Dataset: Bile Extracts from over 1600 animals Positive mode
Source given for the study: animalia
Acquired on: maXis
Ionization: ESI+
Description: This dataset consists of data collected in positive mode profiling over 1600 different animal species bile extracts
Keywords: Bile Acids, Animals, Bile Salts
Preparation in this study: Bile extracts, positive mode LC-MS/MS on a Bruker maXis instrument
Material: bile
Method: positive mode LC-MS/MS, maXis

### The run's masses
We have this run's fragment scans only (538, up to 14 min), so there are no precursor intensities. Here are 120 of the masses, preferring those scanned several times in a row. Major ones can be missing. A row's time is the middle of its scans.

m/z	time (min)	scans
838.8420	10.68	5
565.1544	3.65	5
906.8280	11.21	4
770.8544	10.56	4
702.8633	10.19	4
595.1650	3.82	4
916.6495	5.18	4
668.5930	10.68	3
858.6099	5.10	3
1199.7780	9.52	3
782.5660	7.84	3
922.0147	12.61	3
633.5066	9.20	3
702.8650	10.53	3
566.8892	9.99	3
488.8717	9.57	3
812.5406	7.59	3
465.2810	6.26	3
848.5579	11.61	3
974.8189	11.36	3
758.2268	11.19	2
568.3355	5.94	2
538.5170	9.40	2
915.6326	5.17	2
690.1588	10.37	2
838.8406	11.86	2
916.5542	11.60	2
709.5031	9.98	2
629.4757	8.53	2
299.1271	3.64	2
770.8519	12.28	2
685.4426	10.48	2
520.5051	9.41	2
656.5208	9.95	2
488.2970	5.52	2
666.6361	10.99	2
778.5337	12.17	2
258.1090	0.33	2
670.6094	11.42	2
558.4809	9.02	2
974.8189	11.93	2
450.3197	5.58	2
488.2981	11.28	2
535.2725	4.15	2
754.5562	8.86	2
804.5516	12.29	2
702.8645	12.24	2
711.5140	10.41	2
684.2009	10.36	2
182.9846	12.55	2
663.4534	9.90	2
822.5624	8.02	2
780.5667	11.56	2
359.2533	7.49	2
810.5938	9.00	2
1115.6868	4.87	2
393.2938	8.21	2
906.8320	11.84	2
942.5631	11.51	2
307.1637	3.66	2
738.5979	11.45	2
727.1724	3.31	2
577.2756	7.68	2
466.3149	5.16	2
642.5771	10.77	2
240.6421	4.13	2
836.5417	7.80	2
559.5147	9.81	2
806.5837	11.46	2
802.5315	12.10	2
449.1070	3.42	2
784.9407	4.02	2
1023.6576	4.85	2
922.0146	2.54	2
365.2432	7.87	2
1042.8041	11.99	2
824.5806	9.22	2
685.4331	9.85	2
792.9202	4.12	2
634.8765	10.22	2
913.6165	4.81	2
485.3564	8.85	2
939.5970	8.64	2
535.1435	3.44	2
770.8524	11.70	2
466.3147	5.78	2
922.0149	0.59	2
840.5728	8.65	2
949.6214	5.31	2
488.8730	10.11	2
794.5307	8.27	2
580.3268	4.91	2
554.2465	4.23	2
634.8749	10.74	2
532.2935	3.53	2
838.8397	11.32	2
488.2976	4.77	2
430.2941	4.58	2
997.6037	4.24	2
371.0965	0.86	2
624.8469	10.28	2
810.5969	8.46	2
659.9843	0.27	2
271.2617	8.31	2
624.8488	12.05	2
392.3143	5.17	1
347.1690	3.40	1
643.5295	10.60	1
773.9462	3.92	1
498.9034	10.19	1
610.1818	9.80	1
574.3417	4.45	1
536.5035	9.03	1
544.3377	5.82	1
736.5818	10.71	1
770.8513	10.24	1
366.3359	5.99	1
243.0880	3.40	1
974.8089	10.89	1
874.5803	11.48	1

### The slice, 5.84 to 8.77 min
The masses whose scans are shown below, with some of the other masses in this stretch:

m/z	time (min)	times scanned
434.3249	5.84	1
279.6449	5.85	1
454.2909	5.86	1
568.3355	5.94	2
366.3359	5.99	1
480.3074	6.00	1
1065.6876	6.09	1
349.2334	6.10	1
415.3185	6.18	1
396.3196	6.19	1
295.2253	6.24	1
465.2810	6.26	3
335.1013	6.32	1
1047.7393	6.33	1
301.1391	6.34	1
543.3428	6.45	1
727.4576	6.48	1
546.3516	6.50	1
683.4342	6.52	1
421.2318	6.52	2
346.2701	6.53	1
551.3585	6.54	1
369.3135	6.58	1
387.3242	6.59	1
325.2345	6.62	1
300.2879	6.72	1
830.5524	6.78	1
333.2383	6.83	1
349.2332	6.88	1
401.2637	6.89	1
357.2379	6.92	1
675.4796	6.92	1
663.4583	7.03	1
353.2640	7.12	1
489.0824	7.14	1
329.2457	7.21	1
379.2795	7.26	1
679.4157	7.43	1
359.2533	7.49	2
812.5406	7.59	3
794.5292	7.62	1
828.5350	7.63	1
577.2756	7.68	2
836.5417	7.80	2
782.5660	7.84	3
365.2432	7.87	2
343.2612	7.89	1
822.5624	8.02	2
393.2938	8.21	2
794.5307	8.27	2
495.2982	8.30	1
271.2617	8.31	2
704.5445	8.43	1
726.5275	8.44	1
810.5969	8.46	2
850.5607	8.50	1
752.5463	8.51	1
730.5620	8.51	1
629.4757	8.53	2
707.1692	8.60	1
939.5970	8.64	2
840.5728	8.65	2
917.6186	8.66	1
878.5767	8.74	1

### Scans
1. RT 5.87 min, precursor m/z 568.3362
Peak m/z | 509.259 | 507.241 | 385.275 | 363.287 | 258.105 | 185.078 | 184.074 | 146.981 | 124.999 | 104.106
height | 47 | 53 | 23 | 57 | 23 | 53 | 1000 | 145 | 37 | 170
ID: Probably LPC 22:6, C30H50NO7P, as [M+H]+. Confidence 0.81.
Annotated peaks:
- 363.287: C23H39O3+
- 184.074: C5H15NO4P+
- 104.106: C5H14NO+

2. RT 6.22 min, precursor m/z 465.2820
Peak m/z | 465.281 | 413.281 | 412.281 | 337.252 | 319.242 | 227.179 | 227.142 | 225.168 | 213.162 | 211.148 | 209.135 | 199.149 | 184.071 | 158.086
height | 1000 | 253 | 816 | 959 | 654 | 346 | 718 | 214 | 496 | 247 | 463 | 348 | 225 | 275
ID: Tentative composition C26H41O7+.

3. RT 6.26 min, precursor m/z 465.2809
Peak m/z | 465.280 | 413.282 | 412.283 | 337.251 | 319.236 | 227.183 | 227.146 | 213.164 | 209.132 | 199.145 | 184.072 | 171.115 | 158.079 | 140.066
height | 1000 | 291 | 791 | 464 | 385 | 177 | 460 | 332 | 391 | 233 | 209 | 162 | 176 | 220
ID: Unassigned.

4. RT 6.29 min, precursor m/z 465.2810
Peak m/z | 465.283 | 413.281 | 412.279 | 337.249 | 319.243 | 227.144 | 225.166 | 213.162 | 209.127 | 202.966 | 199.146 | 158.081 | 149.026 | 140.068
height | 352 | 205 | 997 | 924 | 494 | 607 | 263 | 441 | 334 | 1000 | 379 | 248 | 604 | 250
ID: Fragments with one fitting formula: 158.081 C7H12NO3+.

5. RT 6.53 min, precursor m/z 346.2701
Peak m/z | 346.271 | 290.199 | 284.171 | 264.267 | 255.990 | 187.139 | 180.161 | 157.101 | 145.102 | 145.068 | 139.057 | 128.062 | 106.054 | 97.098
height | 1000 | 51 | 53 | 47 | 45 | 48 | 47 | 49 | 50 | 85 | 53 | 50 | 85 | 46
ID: Tentative composition C20H37NNaO2+. This ion alone may not settle the call.

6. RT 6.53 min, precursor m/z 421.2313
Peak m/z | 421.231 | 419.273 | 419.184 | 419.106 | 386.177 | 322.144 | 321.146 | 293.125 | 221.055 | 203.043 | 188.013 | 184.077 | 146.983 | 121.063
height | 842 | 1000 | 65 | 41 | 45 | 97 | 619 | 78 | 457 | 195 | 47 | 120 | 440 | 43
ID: The ion is C18H39NaO7P+. A better scan would help confirm this.

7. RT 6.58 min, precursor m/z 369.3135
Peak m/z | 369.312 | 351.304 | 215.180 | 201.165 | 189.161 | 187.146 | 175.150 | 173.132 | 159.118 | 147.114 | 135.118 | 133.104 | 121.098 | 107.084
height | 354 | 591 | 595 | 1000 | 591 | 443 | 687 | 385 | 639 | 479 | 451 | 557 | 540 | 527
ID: The ion is C26H41O+. A better scan would help confirm this.

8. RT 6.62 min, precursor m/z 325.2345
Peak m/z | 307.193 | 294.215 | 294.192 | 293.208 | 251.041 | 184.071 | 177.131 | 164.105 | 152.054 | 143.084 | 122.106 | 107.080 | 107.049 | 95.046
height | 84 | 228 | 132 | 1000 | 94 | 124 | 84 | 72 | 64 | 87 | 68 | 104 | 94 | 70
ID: Precursor loses CH5N to 294.192, CH4O to 293.208.

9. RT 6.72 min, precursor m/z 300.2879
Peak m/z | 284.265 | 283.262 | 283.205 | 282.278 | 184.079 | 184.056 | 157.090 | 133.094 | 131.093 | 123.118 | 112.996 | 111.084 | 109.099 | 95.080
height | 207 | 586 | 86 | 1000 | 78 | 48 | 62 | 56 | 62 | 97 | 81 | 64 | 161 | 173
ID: [M+H]+ of C18H37NO2; a weak lead is Palmitoylethanolamide, CCCCCCCCCCCCCCCC(=O)NCCO or something close to it. A better scan would help confirm this. Confidence 0.65.
Annotated peaks:
- 283.262: C18H35O2+
- 282.278: C18H36NO+
- 123.118: C9H15+
Ranked candidates for C18H37NO2 [M+H]+:
- Palmitoylethanolamide, CCCCCCCCCCCCCCCC(=O)NCCO (0.35)
- not listed (0.65)

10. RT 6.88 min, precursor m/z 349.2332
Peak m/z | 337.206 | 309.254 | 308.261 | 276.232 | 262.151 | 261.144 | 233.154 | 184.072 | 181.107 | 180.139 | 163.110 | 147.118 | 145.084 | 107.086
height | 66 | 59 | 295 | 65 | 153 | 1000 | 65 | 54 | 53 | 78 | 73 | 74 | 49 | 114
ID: C19H34NaO4+; most likely C19H34O4 as [M+Na]+. No structure assigned. A better scan would help confirm this. Confidence 0.75.
Annotated peaks:
- 261.144: C14H22NaO3+
- 147.118: C11H15+
- 107.086: C8H11+

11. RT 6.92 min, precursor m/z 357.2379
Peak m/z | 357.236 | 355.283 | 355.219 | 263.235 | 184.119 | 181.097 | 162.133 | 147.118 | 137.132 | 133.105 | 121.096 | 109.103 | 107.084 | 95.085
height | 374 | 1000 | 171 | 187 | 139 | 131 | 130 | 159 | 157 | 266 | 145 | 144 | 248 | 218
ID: Tentative composition C21H34NaO3+. This ion alone may not settle the call. Much of the strong signal is not assigned to this ion.

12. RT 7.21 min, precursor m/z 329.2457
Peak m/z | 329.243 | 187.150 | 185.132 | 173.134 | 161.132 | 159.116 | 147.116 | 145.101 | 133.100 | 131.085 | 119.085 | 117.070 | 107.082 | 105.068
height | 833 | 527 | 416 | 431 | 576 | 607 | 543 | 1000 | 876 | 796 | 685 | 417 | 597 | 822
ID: Fragments with one fitting formula: 161.132 C12H17+, 159.116 C12H15+, 147.116 C11H15+, 145.101 C11H13+, 131.085 C10H11+, 119.085 C9H11+, 117.070 C9H9+.

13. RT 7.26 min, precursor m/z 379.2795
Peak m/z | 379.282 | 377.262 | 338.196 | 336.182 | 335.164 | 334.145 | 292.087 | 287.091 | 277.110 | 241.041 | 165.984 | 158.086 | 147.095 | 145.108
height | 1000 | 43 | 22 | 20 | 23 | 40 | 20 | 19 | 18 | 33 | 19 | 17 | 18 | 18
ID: Tentative composition C21H40NaO4+. May be an in-source fragment.

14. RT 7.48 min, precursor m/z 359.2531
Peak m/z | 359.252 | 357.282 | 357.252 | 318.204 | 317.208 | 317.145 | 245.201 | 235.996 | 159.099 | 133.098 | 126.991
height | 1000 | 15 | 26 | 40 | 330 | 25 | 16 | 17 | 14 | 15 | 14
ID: C21H36NaO3+; most likely C21H36O3 as [M+Na]+. No structure assigned. A better scan would help confirm this. Confidence 0.80.
Annotated peaks:
- 359.252: C21H36NaO3+ precursor
- 317.208: C18H30NaO3+

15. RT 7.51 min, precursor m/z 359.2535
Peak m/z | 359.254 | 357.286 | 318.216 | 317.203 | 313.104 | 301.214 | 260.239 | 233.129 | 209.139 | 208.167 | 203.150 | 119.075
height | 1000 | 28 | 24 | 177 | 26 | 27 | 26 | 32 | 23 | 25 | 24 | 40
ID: Tentative composition C21H36NaO3+. A better scan would help confirm this.

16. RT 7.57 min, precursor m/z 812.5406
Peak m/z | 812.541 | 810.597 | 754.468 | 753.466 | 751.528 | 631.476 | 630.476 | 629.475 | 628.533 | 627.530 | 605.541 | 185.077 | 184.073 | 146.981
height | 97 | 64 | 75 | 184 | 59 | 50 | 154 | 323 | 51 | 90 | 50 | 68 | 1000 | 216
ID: Tentative composition C42H80NNaO10P+. Confidence 0.62. Likely class: Glycerophospholipids.
Annotated peaks:
- 812.541: C42H80NNaO10P+ precursor
- 753.466: C39H71NaO10P+
- 146.981: C2H5NaO4P+

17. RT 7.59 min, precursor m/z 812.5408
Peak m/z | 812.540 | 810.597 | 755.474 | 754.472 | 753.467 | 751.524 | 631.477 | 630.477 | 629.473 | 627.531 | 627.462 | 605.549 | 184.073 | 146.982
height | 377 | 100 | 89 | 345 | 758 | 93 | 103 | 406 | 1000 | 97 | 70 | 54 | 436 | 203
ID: Tentatively the lipid PC 34:2;O2 (C42H80NO10P, [M+Na]+). Confidence 0.61.
Annotated peaks:
- 812.540: C42H80NNaO10P+ precursor
- 753.467: C39H71NaO10P+
- 751.524: C41H77NaO8P+
- 146.982: C2H5NaO4P+

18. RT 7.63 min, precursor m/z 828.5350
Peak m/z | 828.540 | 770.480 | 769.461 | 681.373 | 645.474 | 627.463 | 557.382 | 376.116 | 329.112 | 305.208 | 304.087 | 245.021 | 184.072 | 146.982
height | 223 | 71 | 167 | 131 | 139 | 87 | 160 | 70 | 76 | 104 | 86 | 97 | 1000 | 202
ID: Tentative composition C44H79NO11P+. Confidence 0.79.
Annotated peaks:
- 828.540: C44H79NO11P+ precursor
- 769.461: C41H70O11P+
- 329.112: C15H22O6P+
- 305.208: C19H29O3+
- 184.072: C5H15NO4P+

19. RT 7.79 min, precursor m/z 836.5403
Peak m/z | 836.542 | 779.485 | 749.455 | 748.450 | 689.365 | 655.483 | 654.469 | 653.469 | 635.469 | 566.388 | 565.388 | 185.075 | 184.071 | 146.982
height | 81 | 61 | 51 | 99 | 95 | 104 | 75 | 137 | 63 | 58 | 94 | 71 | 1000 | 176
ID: Tentative composition C46H79NO10P+. Confidence 0.85.
Annotated peaks:
- 836.542: C46H79NO10P+ precursor
- 779.485: C43H72O10P+
- 748.450: C41H67NO9P+
- 655.483: C41H68O4P+
- 653.469: C41H66O4P+

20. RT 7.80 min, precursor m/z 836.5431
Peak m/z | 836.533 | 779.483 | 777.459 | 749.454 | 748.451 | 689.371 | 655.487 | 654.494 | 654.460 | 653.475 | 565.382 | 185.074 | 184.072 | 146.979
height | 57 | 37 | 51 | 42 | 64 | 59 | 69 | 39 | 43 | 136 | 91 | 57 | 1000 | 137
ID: Probably PC 38:7;O2, C46H78NO10P, as [M+H]+. Confidence 0.73.
Annotated peaks:
- 836.533: C46H79NO10P+ precursor
- 748.451: C41H67NO9P+
- 565.382: C29H58O8P+
- 184.072: C5H15NO4P+
- 146.979: C3HNO6+•

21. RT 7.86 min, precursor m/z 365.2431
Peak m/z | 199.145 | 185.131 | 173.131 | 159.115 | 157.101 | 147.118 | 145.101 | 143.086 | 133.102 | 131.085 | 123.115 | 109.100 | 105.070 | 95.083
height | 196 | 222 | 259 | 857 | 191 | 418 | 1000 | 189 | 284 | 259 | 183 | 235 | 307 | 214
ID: Tentatively the lipid FA 22:6 methyl ester (C23H34O2, [M+Na]+). This ion alone may not settle the call. Confidence 0.61.
Annotated peaks:
- 185.131: C14H17+
- 173.131: C13H17+
- 159.115: C12H15+
- 157.101: C12H13+
- 145.101: C11H13+
- 143.086: C11H11+
- 131.085: C10H11+
- 123.115: C9H15+
- 109.100: C8H13+
- 105.070: C8H9+

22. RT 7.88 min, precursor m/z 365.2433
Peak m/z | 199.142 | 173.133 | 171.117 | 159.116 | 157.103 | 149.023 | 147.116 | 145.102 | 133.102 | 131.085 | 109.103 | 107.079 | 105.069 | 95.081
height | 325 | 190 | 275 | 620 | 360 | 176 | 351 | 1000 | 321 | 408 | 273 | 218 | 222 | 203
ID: Fragments with one fitting formula: 171.117 C13H15+, 159.116 C12H15+, 145.102 C11H13+, 131.085 C10H11+, 105.069 C8H9+.

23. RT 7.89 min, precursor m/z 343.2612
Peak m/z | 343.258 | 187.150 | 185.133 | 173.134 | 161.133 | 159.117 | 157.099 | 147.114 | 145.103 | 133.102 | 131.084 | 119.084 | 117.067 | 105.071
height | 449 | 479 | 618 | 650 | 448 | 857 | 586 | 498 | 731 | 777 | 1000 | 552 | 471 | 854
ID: Elutes with scan 21, and together they fit one molecule, C23H34O2, as [M+Na]+ there and [M+H]+ here. Tentatively the lipid FA 22:6 methyl ester (C23H34O2, [M+H]+). Confidence 0.68.
Annotated peaks:
- 185.133: C14H17+
- 161.133: C12H17+
- 159.117: C12H15+
- 131.084: C10H11+
- 119.084: C9H11+

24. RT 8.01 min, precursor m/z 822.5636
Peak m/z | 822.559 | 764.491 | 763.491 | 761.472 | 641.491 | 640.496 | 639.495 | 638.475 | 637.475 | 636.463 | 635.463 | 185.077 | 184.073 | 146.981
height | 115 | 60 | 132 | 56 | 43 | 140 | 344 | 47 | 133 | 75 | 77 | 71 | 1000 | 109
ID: Tentatively the lipid PC 38:6;O (C46H80NO9P, [M+H]+). Confidence 0.54.
Annotated peaks:
- 822.559: C46H81NO9P+ precursor
- 763.491: C43H72O9P+
- 637.475: C34H70O8P+
- 635.463: C34H68O8P+
- 184.073: C5H15NO4P+

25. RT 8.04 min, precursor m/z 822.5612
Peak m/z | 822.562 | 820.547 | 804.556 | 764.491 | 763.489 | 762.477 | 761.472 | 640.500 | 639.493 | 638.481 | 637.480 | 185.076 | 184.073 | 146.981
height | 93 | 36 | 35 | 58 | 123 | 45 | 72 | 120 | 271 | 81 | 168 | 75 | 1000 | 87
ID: Tentatively the lipid PC 38:6;O (C46H80NO9P, [M+H]+). Confidence 0.55.
Annotated peaks:
- 822.562: C46H81NO9P+ precursor
- 763.489: C43H72O9P+
- 184.073: C5H15NO4P+

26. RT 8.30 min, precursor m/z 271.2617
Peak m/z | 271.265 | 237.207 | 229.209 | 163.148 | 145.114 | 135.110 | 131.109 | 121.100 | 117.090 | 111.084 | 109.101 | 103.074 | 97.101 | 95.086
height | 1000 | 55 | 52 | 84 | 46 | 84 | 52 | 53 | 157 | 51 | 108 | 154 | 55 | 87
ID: Fragments with one fitting formula: 97.101 C7H13+.

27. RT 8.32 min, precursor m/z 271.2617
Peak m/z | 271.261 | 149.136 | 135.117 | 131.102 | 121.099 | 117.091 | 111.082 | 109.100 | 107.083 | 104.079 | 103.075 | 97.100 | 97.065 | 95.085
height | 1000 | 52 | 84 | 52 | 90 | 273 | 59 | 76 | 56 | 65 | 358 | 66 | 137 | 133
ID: [M+H]+ of C17H34O2; probably Methyl hexadecanoate, CCCCCCCCCCCCCCCC(=O)OC or a near isomer. Confidence 0.89.
Annotated peaks:
- 271.261: C17H35O2+ precursor
- 135.117: C10H15+
- 117.091: C6H13O2+
- 109.100: C8H13+
- 103.075: C5H11O2+
- 97.065: C6H9O+
- 95.085: C7H11+
Ranked candidates for C17H34O2 [M+H]+:
- Methyl hexadecanoate, CCCCCCCCCCCCCCCC(=O)OC (0.38)
- not listed (0.62)

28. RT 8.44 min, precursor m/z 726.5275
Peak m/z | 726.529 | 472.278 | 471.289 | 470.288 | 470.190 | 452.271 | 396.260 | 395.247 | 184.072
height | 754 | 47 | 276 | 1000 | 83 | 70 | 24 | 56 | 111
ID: C42H73NNaO7+; most likely C42H73NO7 as [M+Na]+. No structure assigned. This ion alone may not settle the call. Confidence 0.81.
Annotated peaks:
- 726.529: C42H73NNaO7+ precursor
- 470.288: C26H41NNaO5+
- 184.072: C10H11NNaO+

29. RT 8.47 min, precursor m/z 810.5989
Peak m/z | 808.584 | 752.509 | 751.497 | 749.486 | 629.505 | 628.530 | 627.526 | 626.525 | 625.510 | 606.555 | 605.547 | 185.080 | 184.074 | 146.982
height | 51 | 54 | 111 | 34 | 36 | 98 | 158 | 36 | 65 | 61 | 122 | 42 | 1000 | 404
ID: C46H85NO8P+; most likely C46H84NO8P as [M+H]+. No structure assigned. Confidence 0.81. Likely class: Glycerophospholipids. A better scan would help confirm this.
Annotated peaks:
- 628.530: C40H70NO4+
- 605.547: C39H73O4+
- 184.074: C5H15NO4P+

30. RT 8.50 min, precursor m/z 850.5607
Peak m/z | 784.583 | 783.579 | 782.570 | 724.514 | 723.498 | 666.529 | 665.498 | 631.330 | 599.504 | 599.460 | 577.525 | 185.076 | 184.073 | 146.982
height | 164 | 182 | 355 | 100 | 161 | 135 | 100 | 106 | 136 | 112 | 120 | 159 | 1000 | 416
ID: Tentatively the lipid PS 41:6 (C47H80NO10P, [M+H]+). A better scan would help confirm this. Confidence 0.68.
Annotated peaks:
- 666.529: C39H72NO7+
- 184.073: C5H15NO4P+

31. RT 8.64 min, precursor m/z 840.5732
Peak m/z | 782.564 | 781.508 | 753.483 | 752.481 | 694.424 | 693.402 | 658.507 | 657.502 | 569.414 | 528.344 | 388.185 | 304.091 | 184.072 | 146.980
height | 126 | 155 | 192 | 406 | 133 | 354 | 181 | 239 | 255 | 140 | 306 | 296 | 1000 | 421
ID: Tentative composition C46H83NO10P+. Confidence 0.79.
Annotated peaks:
- 782.564: C44H81NO8P+
- 752.481: C41H71NO9P+
- 569.414: C29H62O8P+
- 528.344: C28H51NO6P+
- 184.072: C5H15NO4P+
- 146.980: C3HNO6+•

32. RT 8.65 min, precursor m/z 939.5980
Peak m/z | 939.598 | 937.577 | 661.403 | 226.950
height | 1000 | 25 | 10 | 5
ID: Tentative composition C51H88O13P+. A better scan would help confirm this.

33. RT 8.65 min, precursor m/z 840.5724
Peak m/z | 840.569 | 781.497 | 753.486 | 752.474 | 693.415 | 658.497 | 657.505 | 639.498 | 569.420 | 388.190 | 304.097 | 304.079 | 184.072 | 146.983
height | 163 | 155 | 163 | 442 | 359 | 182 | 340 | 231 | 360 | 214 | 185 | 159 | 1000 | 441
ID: Probably PC 38:5;O2, C46H82NO10P, as [M+H]+. Confidence 0.76.
Annotated peaks:
- 840.569: C46H83NO10P+ precursor
- 781.497: C43H74O10P+
- 569.420: C36H57O5+
- 388.190: C25H26NO3+
- 304.097: C19H14NO3+
- 304.079: C8H19NO9P+
- 184.072: C5H15NO4P+
- 146.983: C4H4O4P+

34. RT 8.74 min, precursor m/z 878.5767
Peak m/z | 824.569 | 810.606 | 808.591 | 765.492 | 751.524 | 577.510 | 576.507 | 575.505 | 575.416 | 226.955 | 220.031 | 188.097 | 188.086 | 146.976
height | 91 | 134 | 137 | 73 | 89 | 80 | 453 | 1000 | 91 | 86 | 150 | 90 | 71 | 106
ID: Tentative composition C45H85NO13P+. A better scan would help confirm this. Confidence 0.75.
Annotated peaks:
- 765.492: C39H74O12P+
- 751.524: C43H76O8P+
- 575.505: C37H67O4+

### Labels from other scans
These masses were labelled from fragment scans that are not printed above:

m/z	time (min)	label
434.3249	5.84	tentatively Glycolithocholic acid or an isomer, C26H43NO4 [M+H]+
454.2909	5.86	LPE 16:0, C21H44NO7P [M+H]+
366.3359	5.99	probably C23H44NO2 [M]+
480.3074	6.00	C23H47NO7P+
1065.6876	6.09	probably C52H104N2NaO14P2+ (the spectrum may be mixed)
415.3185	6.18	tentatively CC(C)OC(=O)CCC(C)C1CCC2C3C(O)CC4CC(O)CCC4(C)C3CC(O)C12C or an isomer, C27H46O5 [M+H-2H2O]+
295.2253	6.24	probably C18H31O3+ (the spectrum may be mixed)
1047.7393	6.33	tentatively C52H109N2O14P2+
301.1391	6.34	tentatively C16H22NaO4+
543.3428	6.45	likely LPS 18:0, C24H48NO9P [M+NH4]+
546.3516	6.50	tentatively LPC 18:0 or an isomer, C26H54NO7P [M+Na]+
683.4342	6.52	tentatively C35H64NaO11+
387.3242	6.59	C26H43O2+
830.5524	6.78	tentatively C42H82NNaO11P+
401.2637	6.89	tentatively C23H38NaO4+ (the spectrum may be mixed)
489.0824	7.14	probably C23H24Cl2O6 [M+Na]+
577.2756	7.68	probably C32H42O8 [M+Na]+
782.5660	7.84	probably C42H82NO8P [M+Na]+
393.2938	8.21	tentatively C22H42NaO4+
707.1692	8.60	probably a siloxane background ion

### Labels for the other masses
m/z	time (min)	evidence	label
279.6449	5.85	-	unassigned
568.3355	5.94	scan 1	likely LPC 22:6, C30H50NO7P [M+H]+
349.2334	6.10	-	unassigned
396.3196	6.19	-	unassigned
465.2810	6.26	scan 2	tentatively C26H41O7+
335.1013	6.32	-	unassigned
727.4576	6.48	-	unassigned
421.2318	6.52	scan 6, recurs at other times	probably C18H39NaO7P+ (perhaps background, or a peak's tail)
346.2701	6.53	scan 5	tentatively C20H37NNaO2+
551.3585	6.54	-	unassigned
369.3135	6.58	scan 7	probably C26H41O+
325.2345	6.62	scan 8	unassigned
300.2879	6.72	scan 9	tentatively Palmitoylethanolamide or an isomer, C18H37NO2 [M+H]+
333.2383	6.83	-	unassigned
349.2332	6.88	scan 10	probably C19H34O4 [M+Na]+
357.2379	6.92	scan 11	tentatively C21H34NaO3+ (the spectrum may be mixed)
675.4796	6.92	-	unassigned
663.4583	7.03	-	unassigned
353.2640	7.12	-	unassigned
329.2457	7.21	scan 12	unassigned
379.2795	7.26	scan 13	tentatively C21H40NaO4+
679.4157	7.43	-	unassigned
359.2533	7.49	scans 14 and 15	probably C21H36O3 [M+Na]+
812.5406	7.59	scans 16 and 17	tentatively PC 34:2;O2, C42H80NO10P [M+Na]+
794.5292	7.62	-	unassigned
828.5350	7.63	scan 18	tentatively C44H79NO11P+
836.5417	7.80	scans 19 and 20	likely PC 38:7;O2, C46H78NO10P [M+H]+
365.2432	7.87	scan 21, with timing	probably [M+Na]+ of the molecule that gives 343.2612 (tentatively FA 22:6 methyl ester)
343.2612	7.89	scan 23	tentatively FA 22:6 methyl ester, C23H34O2 [M+H]+
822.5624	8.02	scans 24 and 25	tentatively PC 38:6;O, C46H80NO9P [M+H]+
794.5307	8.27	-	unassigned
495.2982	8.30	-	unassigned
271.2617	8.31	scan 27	likely Methyl hexadecanoate or an isomer, C17H34O2 [M+H]+
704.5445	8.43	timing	probably [M+H]+ of the molecule that gives 726.5275 (C42H73NO7)
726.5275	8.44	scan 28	probably C42H73NO7 [M+Na]+
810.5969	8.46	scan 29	probably C46H84NO8P [M+H]+
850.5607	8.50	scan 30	tentatively PS 41:6, C47H80NO10P [M+H]+
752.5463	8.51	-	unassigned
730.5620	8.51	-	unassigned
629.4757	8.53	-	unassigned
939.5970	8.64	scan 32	tentatively C51H88O13P+
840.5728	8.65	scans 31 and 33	likely PC 38:5;O2, C46H82NO10P [M+H]+
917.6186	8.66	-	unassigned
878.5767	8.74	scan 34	tentatively C45H85NO13P+

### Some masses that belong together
- At 7.89 min, 2 masses probably come from one molecule, tentatively FA 22:6 methyl ester (C23H34O2): 343.2612 [M+H]+ and 365.2432 [M+Na]+.
- At 8.44 min, 2 masses probably come from one molecule, C42H73NO7: 726.5275 [M+Na]+ and 704.5445 [M+H]+.